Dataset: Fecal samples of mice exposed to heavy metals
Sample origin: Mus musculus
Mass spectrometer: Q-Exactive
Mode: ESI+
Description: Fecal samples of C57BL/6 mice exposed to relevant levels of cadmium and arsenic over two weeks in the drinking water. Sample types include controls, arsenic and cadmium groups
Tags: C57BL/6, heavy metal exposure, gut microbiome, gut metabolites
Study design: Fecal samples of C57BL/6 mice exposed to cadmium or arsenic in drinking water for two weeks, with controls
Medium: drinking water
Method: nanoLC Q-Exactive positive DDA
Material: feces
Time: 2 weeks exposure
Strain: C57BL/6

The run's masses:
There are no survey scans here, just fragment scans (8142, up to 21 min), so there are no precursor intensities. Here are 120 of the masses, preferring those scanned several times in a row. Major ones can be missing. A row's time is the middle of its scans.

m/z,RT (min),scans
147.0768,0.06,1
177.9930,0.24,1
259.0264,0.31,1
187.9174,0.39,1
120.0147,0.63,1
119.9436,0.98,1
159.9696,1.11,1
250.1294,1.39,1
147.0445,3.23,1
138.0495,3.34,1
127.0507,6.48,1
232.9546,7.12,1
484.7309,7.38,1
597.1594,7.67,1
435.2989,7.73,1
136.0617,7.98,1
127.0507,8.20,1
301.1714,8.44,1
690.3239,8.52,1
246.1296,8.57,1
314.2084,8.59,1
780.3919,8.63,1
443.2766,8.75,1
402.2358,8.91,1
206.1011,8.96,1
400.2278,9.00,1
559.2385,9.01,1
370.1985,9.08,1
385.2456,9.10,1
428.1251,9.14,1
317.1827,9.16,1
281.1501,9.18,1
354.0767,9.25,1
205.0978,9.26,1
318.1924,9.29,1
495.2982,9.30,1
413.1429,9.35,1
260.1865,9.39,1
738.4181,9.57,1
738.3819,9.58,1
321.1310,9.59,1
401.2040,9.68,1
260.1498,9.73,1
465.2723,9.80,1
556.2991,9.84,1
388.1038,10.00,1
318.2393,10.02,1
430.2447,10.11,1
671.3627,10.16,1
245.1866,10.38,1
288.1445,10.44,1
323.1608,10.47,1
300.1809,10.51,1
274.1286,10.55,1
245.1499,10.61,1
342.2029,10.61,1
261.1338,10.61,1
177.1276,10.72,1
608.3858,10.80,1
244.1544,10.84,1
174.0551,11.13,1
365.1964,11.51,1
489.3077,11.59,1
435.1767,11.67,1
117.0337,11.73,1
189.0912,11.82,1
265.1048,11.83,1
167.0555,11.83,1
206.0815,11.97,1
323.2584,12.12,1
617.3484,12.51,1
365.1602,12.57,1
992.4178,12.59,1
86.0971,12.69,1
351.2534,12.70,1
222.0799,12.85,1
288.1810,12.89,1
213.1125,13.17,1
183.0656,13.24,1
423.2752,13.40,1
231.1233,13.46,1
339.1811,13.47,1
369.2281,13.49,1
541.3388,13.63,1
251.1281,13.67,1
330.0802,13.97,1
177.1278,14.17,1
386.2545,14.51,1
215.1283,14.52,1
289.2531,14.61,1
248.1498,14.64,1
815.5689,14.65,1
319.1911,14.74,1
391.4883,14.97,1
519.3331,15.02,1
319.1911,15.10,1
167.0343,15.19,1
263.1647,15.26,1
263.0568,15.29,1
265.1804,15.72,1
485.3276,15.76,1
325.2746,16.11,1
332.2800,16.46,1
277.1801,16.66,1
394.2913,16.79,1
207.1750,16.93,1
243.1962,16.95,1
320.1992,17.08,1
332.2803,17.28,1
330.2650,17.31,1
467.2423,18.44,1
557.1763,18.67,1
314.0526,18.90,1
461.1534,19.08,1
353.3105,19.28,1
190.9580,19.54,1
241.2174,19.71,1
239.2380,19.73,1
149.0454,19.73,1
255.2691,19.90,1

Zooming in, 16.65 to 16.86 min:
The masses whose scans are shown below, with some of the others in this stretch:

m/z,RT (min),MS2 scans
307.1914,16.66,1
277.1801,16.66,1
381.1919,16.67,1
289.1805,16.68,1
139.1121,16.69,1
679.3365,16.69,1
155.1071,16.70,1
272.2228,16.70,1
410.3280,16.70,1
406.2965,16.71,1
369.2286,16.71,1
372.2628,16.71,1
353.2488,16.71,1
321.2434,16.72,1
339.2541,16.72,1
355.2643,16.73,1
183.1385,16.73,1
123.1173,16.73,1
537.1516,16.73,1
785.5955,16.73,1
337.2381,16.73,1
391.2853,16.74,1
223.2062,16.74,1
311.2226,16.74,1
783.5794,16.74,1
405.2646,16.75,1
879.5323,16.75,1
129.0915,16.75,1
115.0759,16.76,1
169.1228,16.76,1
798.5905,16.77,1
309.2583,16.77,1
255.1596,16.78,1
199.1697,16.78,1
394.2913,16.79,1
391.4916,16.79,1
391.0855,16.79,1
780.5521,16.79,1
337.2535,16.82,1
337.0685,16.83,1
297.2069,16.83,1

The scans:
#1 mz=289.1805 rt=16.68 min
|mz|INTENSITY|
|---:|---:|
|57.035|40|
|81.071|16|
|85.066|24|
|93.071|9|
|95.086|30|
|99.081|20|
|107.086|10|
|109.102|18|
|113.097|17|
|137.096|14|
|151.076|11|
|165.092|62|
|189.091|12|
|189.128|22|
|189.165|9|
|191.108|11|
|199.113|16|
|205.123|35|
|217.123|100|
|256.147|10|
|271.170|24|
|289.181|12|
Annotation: Composition C18H25O3+; not identified further. (p = 0.99).
Peak assignments:
- 289.181 = C18H25O3+ precursor
- 271.170 = C18H23O2+
- 256.147 = C17H20O2+•
- 217.123 = C14H17O2+
- 205.123 = C13H17O2+
- 199.113 = C14H15O+
- 191.108 = C12H15O2+
- 189.165 = C14H21+
- 189.128 = C13H17O+
- 189.091 = C12H13O2+
- 165.092 = C10H13O2+
- 151.076 = C9H11O2+
- 137.096 = C9H13O+
- 113.097 = C7H13O+
- 109.102 = C8H13+
- 107.086 = C8H11+
- 99.081 = C6H11O+
- 95.086 = C7H11+
- 93.071 = C7H9+
- 85.066 = C5H9O+
- 81.071 = C6H9+
- 57.035 = C3H5O+

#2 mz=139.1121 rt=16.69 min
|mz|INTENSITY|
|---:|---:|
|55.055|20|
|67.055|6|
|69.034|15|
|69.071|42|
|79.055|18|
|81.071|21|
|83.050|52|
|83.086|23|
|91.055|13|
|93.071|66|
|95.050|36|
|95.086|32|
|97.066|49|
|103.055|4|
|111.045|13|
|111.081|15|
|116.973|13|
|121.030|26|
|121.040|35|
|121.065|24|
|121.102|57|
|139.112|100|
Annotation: Composition C9H15O+; not identified further. (p = 0.99).
Peak assignments:
- 139.112 = C9H15O+ precursor
- 121.102 = C9H13+
- 111.081 = C7H11O+
- 97.066 = C6H9O+
- 95.086 = C7H11+
- 95.050 = C6H7O+
- 93.071 = C7H9+
- 91.055 = C7H7+
- 83.086 = C6H11+
- 83.050 = C5H7O+
- 81.071 = C6H9+
- 79.055 = C6H7+
- 69.071 = C5H9+
- 69.034 = C4H5O+
- 67.055 = C5H7+
- 55.055 = C4H7+

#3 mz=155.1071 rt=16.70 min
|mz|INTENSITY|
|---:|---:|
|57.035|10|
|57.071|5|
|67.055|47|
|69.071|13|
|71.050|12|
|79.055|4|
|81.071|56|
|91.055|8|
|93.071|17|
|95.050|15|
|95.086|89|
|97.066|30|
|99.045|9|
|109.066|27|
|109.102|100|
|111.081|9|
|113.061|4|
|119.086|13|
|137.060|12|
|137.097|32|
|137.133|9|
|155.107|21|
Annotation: Composition C9H15O2+; not identified further. (p = 1.00).
Peak assignments:
- 155.107 = C9H15O2+ precursor
- 137.097 = C9H13O+
- 119.086 = C9H11+
- 113.061 = C6H9O2+
- 111.081 = C7H11O+
- 109.102 = C8H13+
- 109.066 = C7H9O+
- 99.045 = C5H7O2+
- 97.066 = C6H9O+
- 95.086 = C7H11+
- 95.050 = C6H7O+
- 93.071 = C7H9+
- 91.055 = C7H7+
- 81.071 = C6H9+
- 79.055 = C6H7+
- 71.050 = C4H7O+
- 69.071 = C5H9+
- 67.055 = C5H7+
- 57.071 = C4H9+
- 57.035 = C3H5O+

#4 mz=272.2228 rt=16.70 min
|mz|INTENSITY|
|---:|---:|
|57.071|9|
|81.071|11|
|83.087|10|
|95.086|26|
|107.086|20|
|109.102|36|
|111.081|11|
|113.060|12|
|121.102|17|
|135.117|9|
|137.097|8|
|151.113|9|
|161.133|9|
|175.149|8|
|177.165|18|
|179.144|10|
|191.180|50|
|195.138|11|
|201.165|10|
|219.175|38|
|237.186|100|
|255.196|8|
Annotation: Likely formula C15H26O3 ([M+NH4]+, ion C15H30NO3+). (p = 0.97).
Peak assignments:
- 255.196 = C15H27O3+
- 237.186 = C15H25O2+
- 219.175 = C15H23O+
- 201.165 = C15H21+
- 195.138 = C12H19O2+
- 191.180 = C14H23+
- 179.144 = C12H19O+
- 177.165 = C13H21+
- 175.149 = C13H19+
- 161.133 = C12H17+
- 137.097 = C9H13O+
- 135.117 = C10H15+
- 121.102 = C9H13+
- 113.060 = C6H9O2+
- 111.081 = C7H11O+
- 109.102 = C8H13+
- 107.086 = C8H11+
- 95.086 = C7H11+
- 83.087 = C6H11+
- 81.071 = C6H9+
- 57.071 = C4H9+

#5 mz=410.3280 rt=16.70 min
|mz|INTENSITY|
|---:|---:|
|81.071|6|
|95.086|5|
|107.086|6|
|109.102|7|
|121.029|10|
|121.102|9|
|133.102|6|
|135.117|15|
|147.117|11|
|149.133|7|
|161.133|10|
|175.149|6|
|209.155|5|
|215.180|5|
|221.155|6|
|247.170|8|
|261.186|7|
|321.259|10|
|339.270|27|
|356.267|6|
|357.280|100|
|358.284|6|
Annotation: C24H40O4, [M+NH4]+: Deoxycholic acid or an isomer (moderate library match). CC(CCC(=O)O)C1CCC2C3CCC4CC(O)CCC4(C)C3CC(O)C12C Could also be ChenoDeoxyCholic acid (CC(CCC(=O)O)C1CCC2C3C(O)CC4CC(O)CCC4(C)C3CCC12C). Belongs to Lipids and lipid-like molecules / Steroids and steroid derivatives.
Peak assignments:
- 357.280 = C24H37O2+
- 339.270 = C24H35O+
- 321.259 = C24H33+
- 221.155 = C14H21O2+
- 215.180 = C16H23+
- 175.149 = C13H19+
- 161.133 = C12H17+
- 149.133 = C11H17+
- 147.117 = C11H15+
- 135.117 = C10H15+
- 133.102 = C10H13+
- 121.102 = C9H13+
- 109.102 = C8H13+
- 107.086 = C8H11+
- 95.086 = C7H11+
- 81.071 = C6H9+

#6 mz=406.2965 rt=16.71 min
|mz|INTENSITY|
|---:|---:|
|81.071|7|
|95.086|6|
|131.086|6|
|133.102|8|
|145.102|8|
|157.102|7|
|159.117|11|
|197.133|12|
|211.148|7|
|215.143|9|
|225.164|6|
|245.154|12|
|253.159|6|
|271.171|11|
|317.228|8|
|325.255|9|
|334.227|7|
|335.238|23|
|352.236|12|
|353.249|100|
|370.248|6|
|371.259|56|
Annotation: Composition C24H40NO4+; not identified further. (p = 1.00). Class: Steroids and steroid derivatives.
Peak assignments:
- 371.259 = C24H35O3+
- 353.249 = C24H33O2+
- 335.238 = C24H31O+
- 325.255 = C23H33O+
- 317.228 = C24H29+
- 245.154 = C16H21O2+
- 215.143 = C15H19O+
- 211.148 = C16H19+
- 197.133 = C15H17+
- 159.117 = C12H15+
- 157.102 = C12H13+
- 145.102 = C11H13+
- 133.102 = C10H13+
- 131.086 = C10H11+
- 95.086 = C7H11+
- 81.071 = C6H9+

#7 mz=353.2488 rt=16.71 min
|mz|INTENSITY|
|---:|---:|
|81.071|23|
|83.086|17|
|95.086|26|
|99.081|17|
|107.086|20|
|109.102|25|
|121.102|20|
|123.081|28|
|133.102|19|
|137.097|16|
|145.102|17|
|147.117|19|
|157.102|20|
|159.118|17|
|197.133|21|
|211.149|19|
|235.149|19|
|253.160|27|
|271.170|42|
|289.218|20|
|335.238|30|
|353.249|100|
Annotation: Composition C24H33O2+; not identified further. Possibly formed in the source. (p = 0.90).
Peak assignments:
- 353.249 = C24H33O2+ precursor
- 335.238 = C24H31O+
- 289.218 = C19H29O2+
- 271.170 = C18H23O2+
- 253.160 = C18H21O+
- 235.149 = C18H19+
- 211.149 = C16H19+
- 197.133 = C15H17+
- 159.118 = C12H15+
- 157.102 = C12H13+
- 147.117 = C11H15+
- 145.102 = C11H13+
- 137.097 = C9H13O+
- 133.102 = C10H13+
- 123.081 = C8H11O+
- 121.102 = C9H13+
- 109.102 = C8H13+
- 107.086 = C8H11+
- 99.081 = C6H11O+
- 95.086 = C7H11+
- 83.086 = C6H11+
- 81.071 = C6H9+

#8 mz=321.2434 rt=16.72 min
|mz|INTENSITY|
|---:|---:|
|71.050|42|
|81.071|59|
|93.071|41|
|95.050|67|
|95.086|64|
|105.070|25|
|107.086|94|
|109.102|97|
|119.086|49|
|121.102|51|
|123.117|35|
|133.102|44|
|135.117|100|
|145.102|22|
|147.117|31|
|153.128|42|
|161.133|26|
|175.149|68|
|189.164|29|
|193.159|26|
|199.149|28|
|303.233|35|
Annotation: Composition C20H33O3+; not identified further. (p = 1.00).
Peak assignments:
- 303.233 = C20H31O2+
- 193.159 = C13H21O+
- 189.164 = C14H21+
- 175.149 = C13H19+
- 161.133 = C12H17+
- 153.128 = C10H17O+
- 147.117 = C11H15+
- 145.102 = C11H13+
- 135.117 = C10H15+
- 133.102 = C10H13+
- 123.117 = C9H15+
- 121.102 = C9H13+
- 119.086 = C9H11+
- 109.102 = C8H13+
- 107.086 = C8H11+
- 105.070 = C8H9+
- 95.086 = C7H11+
- 95.050 = C6H7O+
- 93.071 = C7H9+
- 81.071 = C6H9+
- 71.050 = C4H7O+

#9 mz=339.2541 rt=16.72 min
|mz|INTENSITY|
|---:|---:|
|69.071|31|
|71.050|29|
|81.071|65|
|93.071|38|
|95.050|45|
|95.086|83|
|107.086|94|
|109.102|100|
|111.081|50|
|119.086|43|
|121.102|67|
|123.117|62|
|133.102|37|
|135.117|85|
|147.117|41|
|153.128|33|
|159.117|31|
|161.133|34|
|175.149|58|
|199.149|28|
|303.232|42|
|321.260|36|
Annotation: Likely formula C20H34O4 ([M+H]+, ion C20H35O4+). (p = 0.79).
Peak assignments:
- 303.232 = C20H31O2+
- 175.149 = C13H19+
- 161.133 = C12H17+
- 159.117 = C12H15+
- 153.128 = C10H17O+
- 147.117 = C11H15+
- 135.117 = C10H15+
- 133.102 = C10H13+
- 123.117 = C9H15+
- 121.102 = C9H13+
- 119.086 = C9H11+
- 111.081 = C7H11O+
- 109.102 = C8H13+
- 107.086 = C8H11+
- 95.086 = C7H11+
- 95.050 = C6H7O+
- 93.071 = C7H9+
- 81.071 = C6H9+
- 71.050 = C4H7O+
- 69.071 = C5H9+

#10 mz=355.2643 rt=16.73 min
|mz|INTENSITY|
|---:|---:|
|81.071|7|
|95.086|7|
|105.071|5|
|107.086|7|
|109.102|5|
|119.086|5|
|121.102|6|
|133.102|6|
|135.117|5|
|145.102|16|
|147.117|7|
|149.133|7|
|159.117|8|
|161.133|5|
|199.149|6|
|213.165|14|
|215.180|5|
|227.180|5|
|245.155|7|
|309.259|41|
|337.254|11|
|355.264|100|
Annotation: Composition C24H35O2+; not identified further. (p = 1.00). Class: Steroids and steroid derivatives. Possibly formed in the source.
Peak assignments:
- 355.264 = C24H35O2+ precursor
- 337.254 = C24H33O+
- 309.259 = C23H33+
- 245.155 = C16H21O2+
- 227.180 = C17H23+
- 215.180 = C16H23+
- 213.165 = C16H21+
- 199.149 = C15H19+
- 161.133 = C12H17+
- 159.117 = C12H15+
- 149.133 = C11H17+
- 147.117 = C11H15+
- 145.102 = C11H13+
- 135.117 = C10H15+
- 133.102 = C10H13+
- 121.102 = C9H13+
- 119.086 = C9H11+
- 109.102 = C8H13+
- 107.086 = C8H11+
- 105.071 = C8H9+
- 95.086 = C7H11+
- 81.071 = C6H9+

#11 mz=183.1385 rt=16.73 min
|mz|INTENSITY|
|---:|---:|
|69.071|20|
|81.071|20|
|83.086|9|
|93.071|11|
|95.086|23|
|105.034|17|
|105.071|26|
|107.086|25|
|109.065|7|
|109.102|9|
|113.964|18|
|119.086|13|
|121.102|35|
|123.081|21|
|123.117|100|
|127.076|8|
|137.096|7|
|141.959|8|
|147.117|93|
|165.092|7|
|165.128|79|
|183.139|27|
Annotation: Composition C11H19O2+; not identified further. (p = 1.00).
Peak assignments:
- 183.139 = C11H19O2+ precursor
- 165.128 = C11H17O+
- 147.117 = C11H15+
- 137.096 = C9H13O+
- 127.076 = C7H11O2+
- 123.117 = C9H15+
- 123.081 = C8H11O+
- 121.102 = C9H13+
- 119.086 = C9H11+
- 109.102 = C8H13+
- 109.065 = C7H9O+
- 107.086 = C8H11+
- 105.071 = C8H9+
- 95.086 = C7H11+
- 93.071 = C7H9+
- 83.086 = C6H11+
- 81.071 = C6H9+
- 69.071 = C5H9+

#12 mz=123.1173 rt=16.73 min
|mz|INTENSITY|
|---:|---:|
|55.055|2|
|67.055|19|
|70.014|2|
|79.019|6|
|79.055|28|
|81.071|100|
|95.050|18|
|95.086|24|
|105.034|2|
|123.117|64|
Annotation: Composition C9H15+; not identified further. (p = 1.00).
Peak assignments:
- 123.117 = C9H15+ precursor
- 95.086 = C7H11+
- 81.071 = C6H9+
- 79.055 = C6H7+
- 67.055 = C5H7+

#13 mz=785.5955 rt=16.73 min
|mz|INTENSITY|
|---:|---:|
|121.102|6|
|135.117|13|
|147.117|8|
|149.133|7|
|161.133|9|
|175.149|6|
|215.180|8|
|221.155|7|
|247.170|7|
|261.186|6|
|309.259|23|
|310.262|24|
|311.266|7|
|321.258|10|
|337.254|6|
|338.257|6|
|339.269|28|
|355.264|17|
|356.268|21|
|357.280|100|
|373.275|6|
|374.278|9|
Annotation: Appears at about the same time as scan 5, and the two masses fit one molecule, C24H40O4, as [M+NH4]+ there and [2M+H]+ here. The ion is then C48H81O8+.
Peak assignments:
- 373.275 = C24H37O3+
- 357.280 = C24H37O2+
- 355.264 = C24H35O2+
- 339.269 = C24H35O+
- 337.254 = C24H33O+
- 321.258 = C24H33+
- 309.259 = C23H33+
- 261.186 = C17H25O2+
- 247.170 = C16H23O2+
- 221.155 = C14H21O2+
- 215.180 = C16H23+
- 175.149 = C13H19+
- 161.133 = C12H17+
- 149.133 = C11H17+
- 147.117 = C11H15+
- 135.117 = C10H15+
- 121.102 = C9H13+

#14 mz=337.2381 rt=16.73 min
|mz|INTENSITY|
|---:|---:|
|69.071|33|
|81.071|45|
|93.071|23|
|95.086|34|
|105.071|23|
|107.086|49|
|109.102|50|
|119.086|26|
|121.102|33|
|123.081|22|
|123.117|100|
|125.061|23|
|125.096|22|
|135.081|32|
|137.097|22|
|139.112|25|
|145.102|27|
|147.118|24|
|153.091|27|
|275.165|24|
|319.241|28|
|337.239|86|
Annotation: Composition C20H33O4+; not identified further. (p = 1.00).
Peak assignments:
- 337.239 = C20H33O4+ precursor
- 275.165 = C17H23O3+
- 153.091 = C9H13O2+
- 147.118 = C11H15+
- 145.102 = C11H13+
- 139.112 = C9H15O+
- 137.097 = C9H13O+
- 135.081 = C9H11O+
- 125.096 = C8H13O+
- 125.061 = C7H9O2+
- 123.117 = C9H15+
- 123.081 = C8H11O+
- 121.102 = C9H13+
- 119.086 = C9H11+
- 109.102 = C8H13+
- 107.086 = C8H11+
- 105.071 = C8H9+
- 95.086 = C7H11+
- 93.071 = C7H9+
- 81.071 = C6H9+
- 69.071 = C5H9+

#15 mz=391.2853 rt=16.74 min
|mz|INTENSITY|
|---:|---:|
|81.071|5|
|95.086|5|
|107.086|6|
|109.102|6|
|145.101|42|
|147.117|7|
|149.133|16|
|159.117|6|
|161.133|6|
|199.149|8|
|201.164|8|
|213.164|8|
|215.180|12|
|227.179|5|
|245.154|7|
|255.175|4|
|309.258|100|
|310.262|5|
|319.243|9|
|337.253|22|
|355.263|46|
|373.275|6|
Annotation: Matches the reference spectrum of 12-Ketolithocholic acid. Formula C24H38O4, ion [M+H]+, structure CC12CCC(O)CC1CCC1C2CC(=O)C2(C)C(C(C)CCC(=O)O)CCC12. Class: Lipids and lipid-like molecules > Steroids and steroid derivatives.
Peak assignments:
- 373.275 = C24H37O3+
- 355.263 = C24H35O2+
- 337.253 = C24H33O+
- 319.243 = C24H31+
- 309.258 = C23H33+
- 245.154 = C16H21O2+
- 215.180 = C16H23+
- 213.164 = C16H21+
- 201.164 = C15H21+
- 199.149 = C15H19+
- 161.133 = C12H17+
- 159.117 = C12H15+
- 149.133 = C11H17+
- 147.117 = C11H15+
- 145.101 = C11H13+
- 109.102 = C8H13+
- 107.086 = C8H11+
- 95.086 = C7H11+
- 81.071 = C6H9+

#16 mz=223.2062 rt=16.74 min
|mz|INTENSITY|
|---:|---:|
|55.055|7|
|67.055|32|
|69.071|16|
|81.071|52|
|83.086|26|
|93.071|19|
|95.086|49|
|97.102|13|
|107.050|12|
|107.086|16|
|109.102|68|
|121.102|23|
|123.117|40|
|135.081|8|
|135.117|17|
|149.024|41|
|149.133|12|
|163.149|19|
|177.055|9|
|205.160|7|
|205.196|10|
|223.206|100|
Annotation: Composition C15H27O+; not identified further. (p = 1.00).
Peak assignments:
- 223.206 = C15H27O+ precursor
- 205.196 = C15H25+
- 163.149 = C12H19+
- 149.133 = C11H17+
- 135.117 = C10H15+
- 123.117 = C9H15+
- 121.102 = C9H13+
- 109.102 = C8H13+
- 107.086 = C8H11+
- 97.102 = C7H13+
- 95.086 = C7H11+
- 93.071 = C7H9+
- 83.086 = C6H11+
- 81.071 = C6H9+
- 69.071 = C5H9+
- 67.055 = C5H7+
- 55.055 = C4H7+

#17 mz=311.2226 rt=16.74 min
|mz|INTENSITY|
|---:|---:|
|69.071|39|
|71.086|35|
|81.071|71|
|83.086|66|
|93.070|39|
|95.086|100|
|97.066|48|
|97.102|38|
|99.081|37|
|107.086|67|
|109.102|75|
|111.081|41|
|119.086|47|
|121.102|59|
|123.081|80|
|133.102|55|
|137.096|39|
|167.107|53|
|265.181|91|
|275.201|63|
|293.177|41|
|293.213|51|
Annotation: Composition C18H31O4+; not identified further. (p = 1.00).
Peak assignments:
- 293.213 = C18H29O3+
- 275.201 = C18H27O2+
- 265.181 = C16H25O3+
- 167.107 = C10H15O2+
- 137.096 = C9H13O+
- 133.102 = C10H13+
- 123.081 = C8H11O+
- 121.102 = C9H13+
- 119.086 = C9H11+
- 111.081 = C7H11O+
- 109.102 = C8H13+
- 107.086 = C8H11+
- 99.081 = C6H11O+
- 97.102 = C7H13+
- 97.066 = C6H9O+
- 95.086 = C7H11+
- 93.070 = C7H9+
- 83.086 = C6H11+
- 81.071 = C6H9+
- 71.086 = C5H11+
- 69.071 = C5H9+

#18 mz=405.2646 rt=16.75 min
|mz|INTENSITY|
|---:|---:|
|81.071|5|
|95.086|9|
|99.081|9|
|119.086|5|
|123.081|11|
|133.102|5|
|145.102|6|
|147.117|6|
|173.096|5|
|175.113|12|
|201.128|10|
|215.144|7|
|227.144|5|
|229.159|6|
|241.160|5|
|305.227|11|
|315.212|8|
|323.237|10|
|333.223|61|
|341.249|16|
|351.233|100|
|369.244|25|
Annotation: Likely formula C24H36O5 ([M+H]+, ion C24H37O5+). (p = 0.91). Class: Steroids and steroid derivatives.
Ranked candidates for C24H36O5 [M+H]+:
- 0.07 6,7-diketolithocholic acid, CC(CCC(=O)O)C1CCC2C3C(=O)C(=O)C4CC(O)CCC4(C)C3CCC12C
- 0.04 2beta,3beta-Dihydroxy-6-oxo-5alpha-chol-7-en-24-oic acid, CC(CCC(=O)O)C1CCC2C3=CC(=O)C4CC(O)C(O)CC4(C)C3CCC21C
- 0.89 none of these
Peak assignments:
- 369.244 = C24H33O3+
- 351.233 = C24H31O2+
- 341.249 = C23H33O2+
- 333.223 = C24H29O+
- 323.237 = C23H31O+
- 315.212 = C24H27+
- 305.227 = C23H29+
- 241.160 = C17H21O+
- 229.159 = C16H21O+
- 227.144 = C16H19O+
- 215.144 = C15H19O+
- 201.128 = C14H17O+
- 175.113 = C12H15O+
- 173.096 = C12H13O+
- 147.117 = C11H15+
- 145.102 = C11H13+
- 133.102 = C10H13+
- 123.081 = C8H11O+
- 119.086 = C9H11+
- 99.081 = C6H11O+
- 95.086 = C7H11+
- 81.071 = C6H9+

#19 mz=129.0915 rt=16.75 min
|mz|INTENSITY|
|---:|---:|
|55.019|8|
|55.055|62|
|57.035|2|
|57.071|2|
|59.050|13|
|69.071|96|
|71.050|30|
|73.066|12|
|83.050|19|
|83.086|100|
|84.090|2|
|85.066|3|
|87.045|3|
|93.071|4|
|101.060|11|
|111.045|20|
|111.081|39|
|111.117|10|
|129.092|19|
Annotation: Likely formula C7H12O2 ([M+H]+, ion C7H13O2+). (p = 0.90).
Peak assignments:
- 129.092 = C7H13O2+ precursor
- 111.081 = C7H11O+
- 101.060 = C5H9O2+
- 83.086 = C6H11+
- 83.050 = C5H7O+
- 73.066 = C4H9O+
- 71.050 = C4H7O+
- 69.071 = C5H9+
- 59.050 = C3H7O+
- 55.055 = C4H7+
- 55.019 = C3H3O+

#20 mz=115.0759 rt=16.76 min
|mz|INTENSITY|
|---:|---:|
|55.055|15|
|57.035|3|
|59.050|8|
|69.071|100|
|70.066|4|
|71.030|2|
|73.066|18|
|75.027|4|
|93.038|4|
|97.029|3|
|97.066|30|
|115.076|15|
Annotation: Likely formula C6H10O2 ([M+H]+, ion C6H11O2+). (p = 0.99). Class: Lactones.
Peak assignments:
- 115.076 = C6H11O2+ precursor
- 97.066 = C6H9O+
- 73.066 = C4H9O+
- 69.071 = C5H9+
- 59.050 = C3H7O+
- 55.055 = C4H7+

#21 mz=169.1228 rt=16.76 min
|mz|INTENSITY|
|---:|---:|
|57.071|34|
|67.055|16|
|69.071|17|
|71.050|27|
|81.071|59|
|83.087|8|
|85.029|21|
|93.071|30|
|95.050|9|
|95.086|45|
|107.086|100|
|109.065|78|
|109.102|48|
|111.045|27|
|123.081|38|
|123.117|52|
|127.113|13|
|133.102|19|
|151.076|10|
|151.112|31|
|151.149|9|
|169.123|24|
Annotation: Composition C10H17O2+; not identified further. (p = 1.00).
Peak assignments:
- 169.123 = C10H17O2+ precursor
- 151.112 = C10H15O+
- 133.102 = C10H13+
- 127.113 = C8H15O+
- 123.117 = C9H15+
- 123.081 = C8H11O+
- 111.045 = C6H7O2+
- 109.102 = C8H13+
- 109.065 = C7H9O+
- 107.086 = C8H11+
- 95.086 = C7H11+
- 95.050 = C6H7O+
- 93.071 = C7H9+
- 85.029 = C4H5O2+
- 83.087 = C6H11+
- 81.071 = C6H9+
- 71.050 = C4H7O+
- 69.071 = C5H9+
- 67.055 = C5H7+
- 57.071 = C4H9+

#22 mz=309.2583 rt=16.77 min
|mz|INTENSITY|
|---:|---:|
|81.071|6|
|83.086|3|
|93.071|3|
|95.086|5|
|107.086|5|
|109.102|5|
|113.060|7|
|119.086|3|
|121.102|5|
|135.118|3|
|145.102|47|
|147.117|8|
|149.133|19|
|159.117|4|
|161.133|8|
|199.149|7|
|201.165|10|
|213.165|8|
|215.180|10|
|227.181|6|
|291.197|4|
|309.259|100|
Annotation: Composition C23H33+; not identified further. Possibly formed in the source. (p = 0.96).
Peak assignments:
- 309.259 = C23H33+ precursor
- 227.181 = C17H23+
- 215.180 = C16H23+
- 213.165 = C16H21+
- 201.165 = C15H21+
- 199.149 = C15H19+
- 161.133 = C12H17+
- 159.117 = C12H15+
- 149.133 = C11H17+
- 147.117 = C11H15+
- 145.102 = C11H13+
- 135.118 = C10H15+
- 121.102 = C9H13+
- 119.086 = C9H11+
- 109.102 = C8H13+
- 107.086 = C8H11+
- 95.086 = C7H11+
- 93.071 = C7H9+
- 83.086 = C6H11+
- 81.071 = C6H9+

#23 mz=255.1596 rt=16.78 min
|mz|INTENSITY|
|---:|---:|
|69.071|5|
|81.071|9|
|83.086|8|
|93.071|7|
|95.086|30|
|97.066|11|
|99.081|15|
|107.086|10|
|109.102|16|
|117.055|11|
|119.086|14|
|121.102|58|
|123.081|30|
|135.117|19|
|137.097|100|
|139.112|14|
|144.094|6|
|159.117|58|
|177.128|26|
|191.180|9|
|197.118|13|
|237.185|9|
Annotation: Composition C14H23O4+; not identified further. (p = 0.97).
Peak assignments:
- 197.118 = C11H17O3+
- 177.128 = C12H17O+
- 159.117 = C12H15+
- 139.112 = C9H15O+
- 137.097 = C9H13O+
- 135.117 = C10H15+
- 123.081 = C8H11O+
- 121.102 = C9H13+
- 119.086 = C9H11+
- 117.055 = C5H9O3+
- 109.102 = C8H13+
- 107.086 = C8H11+
- 99.081 = C6H11O+
- 97.066 = C6H9O+
- 95.086 = C7H11+
- 93.071 = C7H9+
- 83.086 = C6H11+
- 81.071 = C6H9+
- 69.071 = C5H9+

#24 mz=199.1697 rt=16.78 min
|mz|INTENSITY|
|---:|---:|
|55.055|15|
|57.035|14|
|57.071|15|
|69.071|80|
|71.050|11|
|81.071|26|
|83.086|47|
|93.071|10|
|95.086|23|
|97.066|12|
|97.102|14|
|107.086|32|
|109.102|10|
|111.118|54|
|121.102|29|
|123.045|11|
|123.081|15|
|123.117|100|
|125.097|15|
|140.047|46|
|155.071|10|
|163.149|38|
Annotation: Composition C12H23O2+; not identified further. (p = 1.00).
Peak assignments:
- 163.149 = C12H19+
- 125.097 = C8H13O+
- 123.117 = C9H15+
- 121.102 = C9H13+
- 111.118 = C8H15+
- 109.102 = C8H13+
- 107.086 = C8H11+
- 97.102 = C7H13+
- 97.066 = C6H9O+
- 95.086 = C7H11+
- 93.071 = C7H9+
- 83.086 = C6H11+
- 81.071 = C6H9+
- 71.050 = C4H7O+
- 69.071 = C5H9+
- 57.071 = C4H9+
- 57.035 = C3H5O+
- 55.055 = C4H7+

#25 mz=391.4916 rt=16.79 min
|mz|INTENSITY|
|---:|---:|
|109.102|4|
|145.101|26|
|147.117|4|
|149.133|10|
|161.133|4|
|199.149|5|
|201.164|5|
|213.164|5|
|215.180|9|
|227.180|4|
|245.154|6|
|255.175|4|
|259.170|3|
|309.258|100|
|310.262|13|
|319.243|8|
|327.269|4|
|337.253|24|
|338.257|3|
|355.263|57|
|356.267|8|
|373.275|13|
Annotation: By mass alone: 149.133 C11H17+, 145.101 C11H13+. No formula scored well. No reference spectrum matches.

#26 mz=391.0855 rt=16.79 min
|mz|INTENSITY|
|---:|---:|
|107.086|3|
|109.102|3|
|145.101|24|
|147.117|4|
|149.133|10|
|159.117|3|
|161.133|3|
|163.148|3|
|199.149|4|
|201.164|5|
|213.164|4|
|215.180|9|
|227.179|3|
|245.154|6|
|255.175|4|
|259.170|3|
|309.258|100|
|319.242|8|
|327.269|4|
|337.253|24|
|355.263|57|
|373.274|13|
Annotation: By mass alone: 149.133 C11H17+, 145.101 C11H13+. No formula scored well. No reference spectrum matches.

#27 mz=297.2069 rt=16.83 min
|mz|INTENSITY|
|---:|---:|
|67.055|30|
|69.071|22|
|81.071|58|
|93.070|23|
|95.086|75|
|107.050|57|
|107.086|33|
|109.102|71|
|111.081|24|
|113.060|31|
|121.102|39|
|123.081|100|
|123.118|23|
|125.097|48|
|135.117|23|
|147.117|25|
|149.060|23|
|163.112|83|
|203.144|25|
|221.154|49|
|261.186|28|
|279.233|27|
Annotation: Best ion formula, uncertain: C17H29O4+. (p = 0.75).
Peak assignments:
- 261.186 = C17H25O2+
- 221.154 = C14H21O2+
- 203.144 = C14H19O+
- 163.112 = C11H15O+
- 149.060 = C9H9O2+
- 147.117 = C11H15+
- 135.117 = C10H15+
- 125.097 = C8H13O+
- 123.118 = C9H15+
- 123.081 = C8H11O+
- 121.102 = C9H13+
- 113.060 = C6H9O2+
- 111.081 = C7H11O+
- 109.102 = C8H13+
- 107.086 = C8H11+
- 107.050 = C7H7O+
- 95.086 = C7H11+
- 93.070 = C7H9+
- 81.071 = C6H9+
- 69.071 = C5H9+
- 67.055 = C5H7+

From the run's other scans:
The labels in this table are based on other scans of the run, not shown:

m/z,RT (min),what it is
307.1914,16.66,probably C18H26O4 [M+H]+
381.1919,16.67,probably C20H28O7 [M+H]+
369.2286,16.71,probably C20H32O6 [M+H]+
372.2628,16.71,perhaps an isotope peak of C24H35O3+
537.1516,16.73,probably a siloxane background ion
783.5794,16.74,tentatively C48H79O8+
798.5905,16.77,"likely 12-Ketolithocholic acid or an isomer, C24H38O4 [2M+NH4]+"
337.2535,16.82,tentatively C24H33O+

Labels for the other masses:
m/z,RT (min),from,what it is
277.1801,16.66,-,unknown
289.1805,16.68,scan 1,C18H25O3+
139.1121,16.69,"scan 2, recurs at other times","C9H15O+ (perhaps background, or a peak's tail)"
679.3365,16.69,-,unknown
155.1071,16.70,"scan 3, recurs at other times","C9H15O2+ (perhaps background, or a peak's tail)"
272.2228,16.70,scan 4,probably C15H26O3 [M+NH4]+
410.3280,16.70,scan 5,"tentatively Deoxycholic acid or an isomer, C24H40O4 [M+NH4]+"
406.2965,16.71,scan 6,C24H40NO4+
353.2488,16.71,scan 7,C24H33O2+
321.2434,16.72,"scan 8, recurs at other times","C20H33O3+ (perhaps background, or a peak's tail)"
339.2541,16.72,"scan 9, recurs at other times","probably C20H34O4 [M+H]+ (perhaps background, or a peak's tail)"
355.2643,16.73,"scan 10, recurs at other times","C24H35O2+ (perhaps background, or a peak's tail)"
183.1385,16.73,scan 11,C11H19O2+
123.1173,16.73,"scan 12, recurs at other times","C9H15+ (perhaps background, or a peak's tail)"
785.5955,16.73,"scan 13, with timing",probably [2M+H]+ of the molecule that gives 410.3280 (tentatively Deoxycholic acid or an isomer)
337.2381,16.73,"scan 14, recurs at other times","C20H33O4+ (perhaps background, or a peak's tail)"
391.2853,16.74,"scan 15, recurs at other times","putatively 12-Ketolithocholic acid, C24H38O4 [M+H]+ (perhaps background, or a peak's tail)"
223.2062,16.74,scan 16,C15H27O+
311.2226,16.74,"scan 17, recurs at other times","C18H31O4+ (perhaps background, or a peak's tail)"
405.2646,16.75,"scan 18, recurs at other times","probably C24H36O5 [M+H]+ (perhaps background, or a peak's tail)"
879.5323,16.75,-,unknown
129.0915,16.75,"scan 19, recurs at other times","probably C7H12O2 [M+H]+ (perhaps background, or a peak's tail)"
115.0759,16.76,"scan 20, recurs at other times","probably C6H10O2 [M+H]+ (perhaps background, or a peak's tail)"
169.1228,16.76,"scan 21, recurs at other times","C10H17O2+ (perhaps background, or a peak's tail)"
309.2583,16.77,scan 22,probably C23H33+
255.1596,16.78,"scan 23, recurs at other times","C14H23O4+ (perhaps background, or a peak's tail)"
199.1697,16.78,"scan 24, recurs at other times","C12H23O2+ (perhaps background, or a peak's tail)"
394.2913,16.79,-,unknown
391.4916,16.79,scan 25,unknown
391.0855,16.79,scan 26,unknown
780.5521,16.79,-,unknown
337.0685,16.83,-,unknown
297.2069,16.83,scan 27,tentatively C17H29O4+

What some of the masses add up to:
- At 16.70 min, 2 masses probably come from one molecule, tentatively Deoxycholic acid or an isomer (C24H40O4): 410.3280 [M+NH4]+ and 785.5955 [2M+H]+.